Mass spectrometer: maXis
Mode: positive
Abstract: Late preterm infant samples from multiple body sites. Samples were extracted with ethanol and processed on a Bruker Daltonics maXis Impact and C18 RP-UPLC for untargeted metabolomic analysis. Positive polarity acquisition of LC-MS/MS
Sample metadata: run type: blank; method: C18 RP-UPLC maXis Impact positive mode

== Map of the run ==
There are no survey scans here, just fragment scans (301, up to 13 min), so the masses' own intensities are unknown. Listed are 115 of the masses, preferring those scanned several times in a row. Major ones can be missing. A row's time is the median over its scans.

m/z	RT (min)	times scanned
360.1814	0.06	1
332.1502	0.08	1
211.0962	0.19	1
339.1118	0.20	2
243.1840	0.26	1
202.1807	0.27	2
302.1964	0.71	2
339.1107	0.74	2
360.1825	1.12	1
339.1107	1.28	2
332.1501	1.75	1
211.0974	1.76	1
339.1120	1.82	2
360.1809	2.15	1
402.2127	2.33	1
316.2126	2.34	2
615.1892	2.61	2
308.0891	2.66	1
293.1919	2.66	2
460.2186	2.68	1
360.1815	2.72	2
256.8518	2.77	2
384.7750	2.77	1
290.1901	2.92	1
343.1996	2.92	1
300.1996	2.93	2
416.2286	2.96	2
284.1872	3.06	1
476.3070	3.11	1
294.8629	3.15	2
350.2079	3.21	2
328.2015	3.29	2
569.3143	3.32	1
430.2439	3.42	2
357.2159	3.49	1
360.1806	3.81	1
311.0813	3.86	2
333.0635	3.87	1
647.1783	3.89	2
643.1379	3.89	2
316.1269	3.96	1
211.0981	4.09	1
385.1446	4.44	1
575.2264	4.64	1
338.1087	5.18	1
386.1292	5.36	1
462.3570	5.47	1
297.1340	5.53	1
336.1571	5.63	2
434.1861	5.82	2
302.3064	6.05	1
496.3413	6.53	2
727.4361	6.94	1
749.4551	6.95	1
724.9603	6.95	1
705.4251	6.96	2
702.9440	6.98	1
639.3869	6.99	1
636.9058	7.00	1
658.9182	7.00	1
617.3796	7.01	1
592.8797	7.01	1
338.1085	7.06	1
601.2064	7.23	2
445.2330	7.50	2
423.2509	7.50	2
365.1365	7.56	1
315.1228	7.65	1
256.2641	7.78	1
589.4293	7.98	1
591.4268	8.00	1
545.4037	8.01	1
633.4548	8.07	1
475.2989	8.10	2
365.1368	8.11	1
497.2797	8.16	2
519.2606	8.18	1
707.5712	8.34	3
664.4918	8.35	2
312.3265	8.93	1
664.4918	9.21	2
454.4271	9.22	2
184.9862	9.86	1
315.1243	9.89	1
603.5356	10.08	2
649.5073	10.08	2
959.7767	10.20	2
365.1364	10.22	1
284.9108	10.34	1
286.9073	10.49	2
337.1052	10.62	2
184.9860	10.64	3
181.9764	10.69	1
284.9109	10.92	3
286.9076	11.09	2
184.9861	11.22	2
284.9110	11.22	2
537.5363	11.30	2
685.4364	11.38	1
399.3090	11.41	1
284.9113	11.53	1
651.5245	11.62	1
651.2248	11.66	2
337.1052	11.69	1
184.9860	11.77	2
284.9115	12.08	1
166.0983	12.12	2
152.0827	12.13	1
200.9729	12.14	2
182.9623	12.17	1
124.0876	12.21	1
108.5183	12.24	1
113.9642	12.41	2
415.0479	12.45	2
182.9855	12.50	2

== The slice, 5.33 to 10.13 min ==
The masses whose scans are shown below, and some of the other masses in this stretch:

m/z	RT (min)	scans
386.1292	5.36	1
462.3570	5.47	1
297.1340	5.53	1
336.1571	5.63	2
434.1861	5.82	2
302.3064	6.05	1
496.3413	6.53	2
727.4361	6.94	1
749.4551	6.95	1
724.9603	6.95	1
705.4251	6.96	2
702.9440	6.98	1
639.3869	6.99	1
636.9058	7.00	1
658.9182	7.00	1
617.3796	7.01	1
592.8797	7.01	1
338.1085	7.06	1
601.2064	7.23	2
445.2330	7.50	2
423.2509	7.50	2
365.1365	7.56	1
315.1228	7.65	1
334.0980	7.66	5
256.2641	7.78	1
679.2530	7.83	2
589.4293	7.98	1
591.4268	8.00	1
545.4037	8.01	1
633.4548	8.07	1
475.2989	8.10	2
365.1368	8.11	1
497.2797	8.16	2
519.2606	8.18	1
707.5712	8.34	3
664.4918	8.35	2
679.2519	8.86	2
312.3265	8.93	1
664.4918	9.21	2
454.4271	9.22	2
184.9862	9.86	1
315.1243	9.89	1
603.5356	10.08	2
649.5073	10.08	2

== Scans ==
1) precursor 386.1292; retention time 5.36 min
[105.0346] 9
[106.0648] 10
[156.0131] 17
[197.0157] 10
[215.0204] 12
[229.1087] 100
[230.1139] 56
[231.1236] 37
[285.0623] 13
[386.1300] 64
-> Likely formula C18H19N5O3S ([M+H]+, ion C18H20N5O3S+).
Ranked candidates for C18H19N5O3S [M+H]+:
  Nc1ccc(S(=O)(=O)Nc2nc3ccccc3nc2N2CCOCC2)cc1, p=0.11
  something else, p=0.89
Peak formulas, by exact mass:
  386.1300: C18H20N5O3S+ precursor
  231.1236: C12H15N4O+
  229.1087: C12H13N4O+
  156.0131: C6H6NO2S+
  106.0648: C7H8N+
  105.0346: C7H5O+

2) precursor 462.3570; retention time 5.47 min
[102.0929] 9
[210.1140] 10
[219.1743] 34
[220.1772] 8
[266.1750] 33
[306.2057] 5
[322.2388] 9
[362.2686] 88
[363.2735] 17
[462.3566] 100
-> Likely formula C28H47NO4 ([M+H]+, ion C28H48NO4+).
Ranked candidates for C28H47NO4 [M+H]+:
  CC(C)(C)c1cc(CCC(=O)OCCN2C(C)(C)CC(O)CC2(C)C)cc(C(C)(C)C)c1O (in silico), p=0.21
  CC(C)(C)c1cc(CCC(=O)OC2CC(C)(C)N(CCO)C(C)(C)C2)cc(C(C)(C)C)c1O, p=0.04
  CCCCc1cc(CCC(=O)OCCN2C(C)(C)CC(O)CC2(C)C)cc(CCCC)c1O, p=0.04
  something else, p=0.71
Peak formulas, by exact mass:
  462.3566: C28H48NO4+ precursor
  362.2686: C22H36NO3+
  322.2388: C19H32NO3+
  306.2057: C18H28NO3+
  266.1750: C15H24NO3+
  219.1743: C15H23O+
  210.1140: C11H16NO3+
  102.0929: C5H12NO+

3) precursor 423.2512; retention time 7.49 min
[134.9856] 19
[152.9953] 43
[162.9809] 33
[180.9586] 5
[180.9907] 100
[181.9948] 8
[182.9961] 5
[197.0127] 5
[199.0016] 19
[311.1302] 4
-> [M+H]+ of C20H39O7P; best candidate, uncertain: dibutyl 2-dibutoxyphosphorylbutanedioate, CCCCOC(=O)CC(C(=O)OCCCC)P(=O)(OCCCC)OCCCC. A better scan would help confirm this.
Ranked candidates for C20H39O7P [M+H]+:
  dibutyl 2-dibutoxyphosphorylbutanedioate, CCCCOC(=O)CC(C(=O)OCCCC)P(=O)(OCCCC)OCCCC, p=0.58
  something else, p=0.42
Peak formulas, by exact mass:
  180.9907: C4H6O6P+
  162.9809: C4H4O5P+
  152.9953: C3H6O5P+
  134.9856: C3H4O4P+

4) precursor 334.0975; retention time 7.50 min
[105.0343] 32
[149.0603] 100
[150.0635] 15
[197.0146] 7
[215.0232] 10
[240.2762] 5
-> No confident match or formula.

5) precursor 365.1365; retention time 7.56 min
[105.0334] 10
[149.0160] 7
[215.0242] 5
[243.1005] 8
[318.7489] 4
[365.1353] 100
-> [M+Na]+ of C20H22O5; a weak lead is Di(propylene glycol) dibenzoate, CC(COCC(C)OC(=O)c1ccccc1)OC(=O)c1ccccc1 or something close to it. A better scan would help confirm this.
Ranked candidates for C20H22O5 [M+Na]+:
  Di(propylene glycol) dibenzoate, CC(COCC(C)OC(=O)c1ccccc1)OC(=O)c1ccccc1, p=0.10
  3-(3-benzoyloxypropoxy)propyl benzoate, O=C(OCCCOCCCOC(=O)c1ccccc1)c1ccccc1, p=0.05
  2-(2-benzoyloxypropoxy)propyl benzoate, CC(COC(=O)c1ccccc1)OCC(C)OC(=O)c1ccccc1, p=0.04
  [2-(benzoyloxymethyl)-2-(hydroxymethyl)butyl] benzoate, CCC(CO)(COC(=O)c1ccccc1)COC(=O)c1ccccc1, p=0.03
  something else, p=0.78
Peak formulas, by exact mass:
  365.1353: C20H22NaO5+ precursor
  105.0334: C7H5O+

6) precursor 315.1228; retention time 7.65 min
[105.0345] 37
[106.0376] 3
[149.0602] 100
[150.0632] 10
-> Likely Diethylene glycol dibenzoate, O=C(OCCOCCOC(=O)c1ccccc1)c1ccccc1 or a close isomer (C18H18O5, [M+H]+).
Ranked candidates for C18H18O5 [M+H]+:
  Diethylene glycol dibenzoate, O=C(OCCOCCOC(=O)c1ccccc1)c1ccccc1, p=0.42
  something else, p=0.58
Peak formulas, by exact mass:
  149.0602: C9H9O2+
  105.0345: C7H5O+

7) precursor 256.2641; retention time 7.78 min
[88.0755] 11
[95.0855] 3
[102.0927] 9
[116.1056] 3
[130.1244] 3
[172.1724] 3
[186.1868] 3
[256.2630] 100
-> Likely Palmitamide, CCCCCCCCCCCCCCCC(N)=O or a close isomer (C16H33NO, [M+H]+).
Peak formulas, by exact mass:
  256.2630: C16H34NO+ precursor
  186.1868: C11H24NO+
  130.1244: C7H16NO+
  116.1056: C6H14NO+
  102.0927: C5H12NO+
  95.0855: C7H11+
  88.0755: C4H10NO+

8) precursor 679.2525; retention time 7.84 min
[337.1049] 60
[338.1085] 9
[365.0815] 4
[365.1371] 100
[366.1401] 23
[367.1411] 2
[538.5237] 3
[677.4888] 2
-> Candidate ion formulas, none certain: C40H39O10+ 0.16.

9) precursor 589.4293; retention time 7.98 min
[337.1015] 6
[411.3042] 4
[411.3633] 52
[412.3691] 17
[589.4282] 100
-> [M+Na]+ of C30H62O9; a weak lead is CCCCCCCCCCCCCCOCCOCCOCCOCCOCCOCCOCCOCCO or something close to it. Another ion of the same compound would help confirm this.
Peak formulas, by exact mass:
  589.4282: C30H62NaO9+ precursor
  411.3042: C22H44NaO5+

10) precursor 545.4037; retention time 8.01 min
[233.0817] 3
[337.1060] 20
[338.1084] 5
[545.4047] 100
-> Ion formula probably C28H58NaO8+. Another ion of the same compound would help confirm this.

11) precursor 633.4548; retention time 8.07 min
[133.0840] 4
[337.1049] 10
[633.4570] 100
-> Ion formula probably C32H66NaO10+. Another ion of the same compound would help confirm this.

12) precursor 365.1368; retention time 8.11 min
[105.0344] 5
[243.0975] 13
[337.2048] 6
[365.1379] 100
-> Ion formula probably C20H22NaO5+.
Peak formulas, by exact mass:
  365.1379: C20H22NaO5+ precursor
  243.0975: C13H16NaO3+
  105.0344: C7H5O+

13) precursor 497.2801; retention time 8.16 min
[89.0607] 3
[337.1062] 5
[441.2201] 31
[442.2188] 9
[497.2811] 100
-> [M+Na]+ of C28H43O4P; best candidate, uncertain: bis(2,4-ditert-butylphenyl) hydrogen phosphate, CC(C)(C)c1ccc(OP(=O)(O)Oc2ccc(C(C)(C)C)cc2C(C)(C)C)c(C(C)(C)C)c1. Another ion of the same compound would help confirm this.
Peak formulas, by exact mass:
  497.2811: C28H43NaO4P+ precursor
  441.2201: C24H35NaO4P+

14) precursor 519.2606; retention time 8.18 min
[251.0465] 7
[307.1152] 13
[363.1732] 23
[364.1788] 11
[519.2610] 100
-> Appears at about the same time as scan 13, and the two masses fit one molecule, C28H43O4P, as [M+Na]+ there and [M+2Na-H]+ here. Going by this scan only: Likely formula C24H40N4O5S ([M+Na]+, ion C24H40N4NaO5S+). Another ion of the same compound would help confirm this.

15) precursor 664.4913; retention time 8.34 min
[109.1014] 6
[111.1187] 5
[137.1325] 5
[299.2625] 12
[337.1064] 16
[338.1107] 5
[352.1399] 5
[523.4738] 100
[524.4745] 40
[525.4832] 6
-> Lipid: PE 30:0 (C35H70NO8P, [M+H]+).
Peak formulas, by exact mass:
  523.4738: C33H63O4+
  137.1325: C10H17+
  111.1187: C8H15+
  109.1014: C8H13+

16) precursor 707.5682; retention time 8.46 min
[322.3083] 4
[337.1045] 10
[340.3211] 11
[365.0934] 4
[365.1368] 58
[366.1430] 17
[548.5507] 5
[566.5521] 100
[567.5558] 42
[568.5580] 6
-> Likely formula C38H79N2O7P ([M+H]+, ion C38H80N2O7P+).
Peak formulas, by exact mass:
  566.5521: C36H72NO3+
  340.3211: C21H42NO2+

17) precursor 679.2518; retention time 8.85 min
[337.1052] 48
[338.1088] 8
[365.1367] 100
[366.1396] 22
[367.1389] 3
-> Candidate ion formulas, none certain: C40H39O10+ 0.11.

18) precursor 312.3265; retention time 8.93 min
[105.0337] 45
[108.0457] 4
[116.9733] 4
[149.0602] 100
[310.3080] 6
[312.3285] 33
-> Composition C20H42NO+; not identified further. A better scan would help confirm this. Much of the strong signal is not assigned to this ion.

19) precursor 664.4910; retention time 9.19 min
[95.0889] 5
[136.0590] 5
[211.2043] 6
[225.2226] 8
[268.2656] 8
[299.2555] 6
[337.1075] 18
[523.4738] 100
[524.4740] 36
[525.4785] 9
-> Level 3: PE 30:0 | C35H70NO8P | [M+H]+. Only the total of carbons and double bonds is known.
Peak formulas, by exact mass:
  523.4738: C33H63O4+
  299.2555: C18H35O3+
  268.2656: C17H34NO+
  225.2226: C15H29O+
  211.2043: C14H27O+
  136.0590: C4H10NO4+

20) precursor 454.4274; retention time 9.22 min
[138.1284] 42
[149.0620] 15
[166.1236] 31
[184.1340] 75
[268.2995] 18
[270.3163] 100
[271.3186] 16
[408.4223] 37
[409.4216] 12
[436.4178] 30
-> [M+H]+ of C28H55NO3; a weak lead is 10-(octadecylamino)-10-oxodecanoic acid, CCCCCCCCCCCCCCCCCCNC(=O)CCCCCCCCC(=O)O or something close to it. Class: Fatty Acyls.
Peak formulas, by exact mass:
  436.4178: C28H54NO2+
  408.4223: C27H54NO+
  270.3163: C18H40N+
  268.2995: C18H38N+
  184.1340: C10H18NO2+
  166.1236: C10H16NO+
  138.1284: C9H16N+

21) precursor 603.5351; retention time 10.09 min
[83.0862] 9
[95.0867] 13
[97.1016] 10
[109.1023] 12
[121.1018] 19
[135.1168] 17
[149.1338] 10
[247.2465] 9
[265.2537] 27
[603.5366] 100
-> Likely formula C39H72O5 ([M+H-H2O]+, ion C39H71O4+).
Peak formulas, by exact mass:
  265.2537: C18H33O+
  149.1338: C11H17+
  135.1168: C10H15+
  121.1018: C9H13+
  109.1023: C8H13+
  97.1016: C7H13+
  95.0867: C7H11+
  83.0862: C6H11+

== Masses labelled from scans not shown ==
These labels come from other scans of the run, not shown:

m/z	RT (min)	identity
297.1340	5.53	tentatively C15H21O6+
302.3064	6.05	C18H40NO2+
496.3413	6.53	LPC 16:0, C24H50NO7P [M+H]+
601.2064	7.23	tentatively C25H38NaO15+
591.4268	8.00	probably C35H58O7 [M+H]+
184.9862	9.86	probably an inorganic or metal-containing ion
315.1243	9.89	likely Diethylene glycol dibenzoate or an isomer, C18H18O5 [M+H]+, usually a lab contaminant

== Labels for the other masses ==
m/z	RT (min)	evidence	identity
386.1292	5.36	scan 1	probably C18H19N5O3S [M+H]+
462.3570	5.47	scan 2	probably C28H47NO4 [M+H]+
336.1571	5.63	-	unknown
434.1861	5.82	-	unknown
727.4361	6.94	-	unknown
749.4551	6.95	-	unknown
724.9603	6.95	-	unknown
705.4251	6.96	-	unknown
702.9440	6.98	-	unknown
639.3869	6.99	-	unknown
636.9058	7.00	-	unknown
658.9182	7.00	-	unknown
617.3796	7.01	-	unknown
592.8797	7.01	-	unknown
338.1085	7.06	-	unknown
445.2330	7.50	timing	probably [M+Na]+ of the molecule that gives 423.2509 (tentatively dibutyl 2-dibutoxyphosphorylbutanedioate), usually a lab contaminant
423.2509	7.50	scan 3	tentatively dibutyl 2-dibutoxyphosphorylbutanedioate, C20H39O7P [M+H]+, usually a lab contaminant
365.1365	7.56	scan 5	tentatively Di(propylene glycol) dibenzoate or an isomer, C20H22O5 [M+Na]+, usually a lab contaminant
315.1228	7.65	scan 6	likely Diethylene glycol dibenzoate or an isomer, C18H18O5 [M+H]+, usually a lab contaminant
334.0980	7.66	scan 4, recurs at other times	unknown (perhaps background, or a peak's tail)
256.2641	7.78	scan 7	likely Palmitamide or an isomer, C16H33NO [M+H]+, usually a lab contaminant
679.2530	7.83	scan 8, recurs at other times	unknown (perhaps background, or a peak's tail)
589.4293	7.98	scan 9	tentatively CCCCCCCCCCCCCCOCCOCCOCCOCCOCCOCCOCCOCCO or an isomer, C30H62O9 [M+Na]+, usually a lab contaminant
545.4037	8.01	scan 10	tentatively C28H58NaO8+
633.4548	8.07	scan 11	tentatively C32H66NaO10+
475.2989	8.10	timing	probably [M+H]+ of the molecule that gives 497.2797 (C28H43O4P), usually a lab contaminant
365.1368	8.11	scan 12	tentatively C20H22NaO5+
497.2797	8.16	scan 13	tentatively bis(2,4-ditert-butylphenyl) hydrogen phosphate, C28H43O4P [M+Na]+, usually a lab contaminant
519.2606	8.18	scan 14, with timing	probably C24H40N4O5S [M+Na]+, though it may just be [M+2Na-H]+ of the molecule that gives 497.2797 (C28H43O4P), usually a lab contaminant
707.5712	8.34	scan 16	probably C38H79N2O7P [M+H]+
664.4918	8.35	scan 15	PE 30:0, C35H70NO8P [M+H]+
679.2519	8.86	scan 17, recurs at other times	unknown (perhaps background, or a peak's tail)
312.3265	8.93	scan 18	probably C20H42NO+ (the spectrum may be mixed)
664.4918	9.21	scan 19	PE 30:0, C35H70NO8P [M+H]+
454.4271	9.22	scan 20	tentatively 10-(octadecylamino)-10-oxodecanoic acid or an isomer, C28H55NO3 [M+H]+, usually a lab contaminant
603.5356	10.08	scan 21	probably C39H72O5 [M+H-H2O]+
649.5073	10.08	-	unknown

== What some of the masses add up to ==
- At 7.50 min, 2 masses probably come from one molecule, tentatively dibutyl 2-dibutoxyphosphorylbutanedioate (C20H39O7P), usually a lab contaminant: 423.2509 [M+H]+ and 445.2330 [M+Na]+.
- At 8.16 min, 2 masses probably come from one molecule, tentatively bis(2,4-ditert-butylphenyl) hydrogen phosphate (C28H43O4P), usually a lab contaminant: 497.2797 [M+Na]+ and 475.2989 [M+H]+.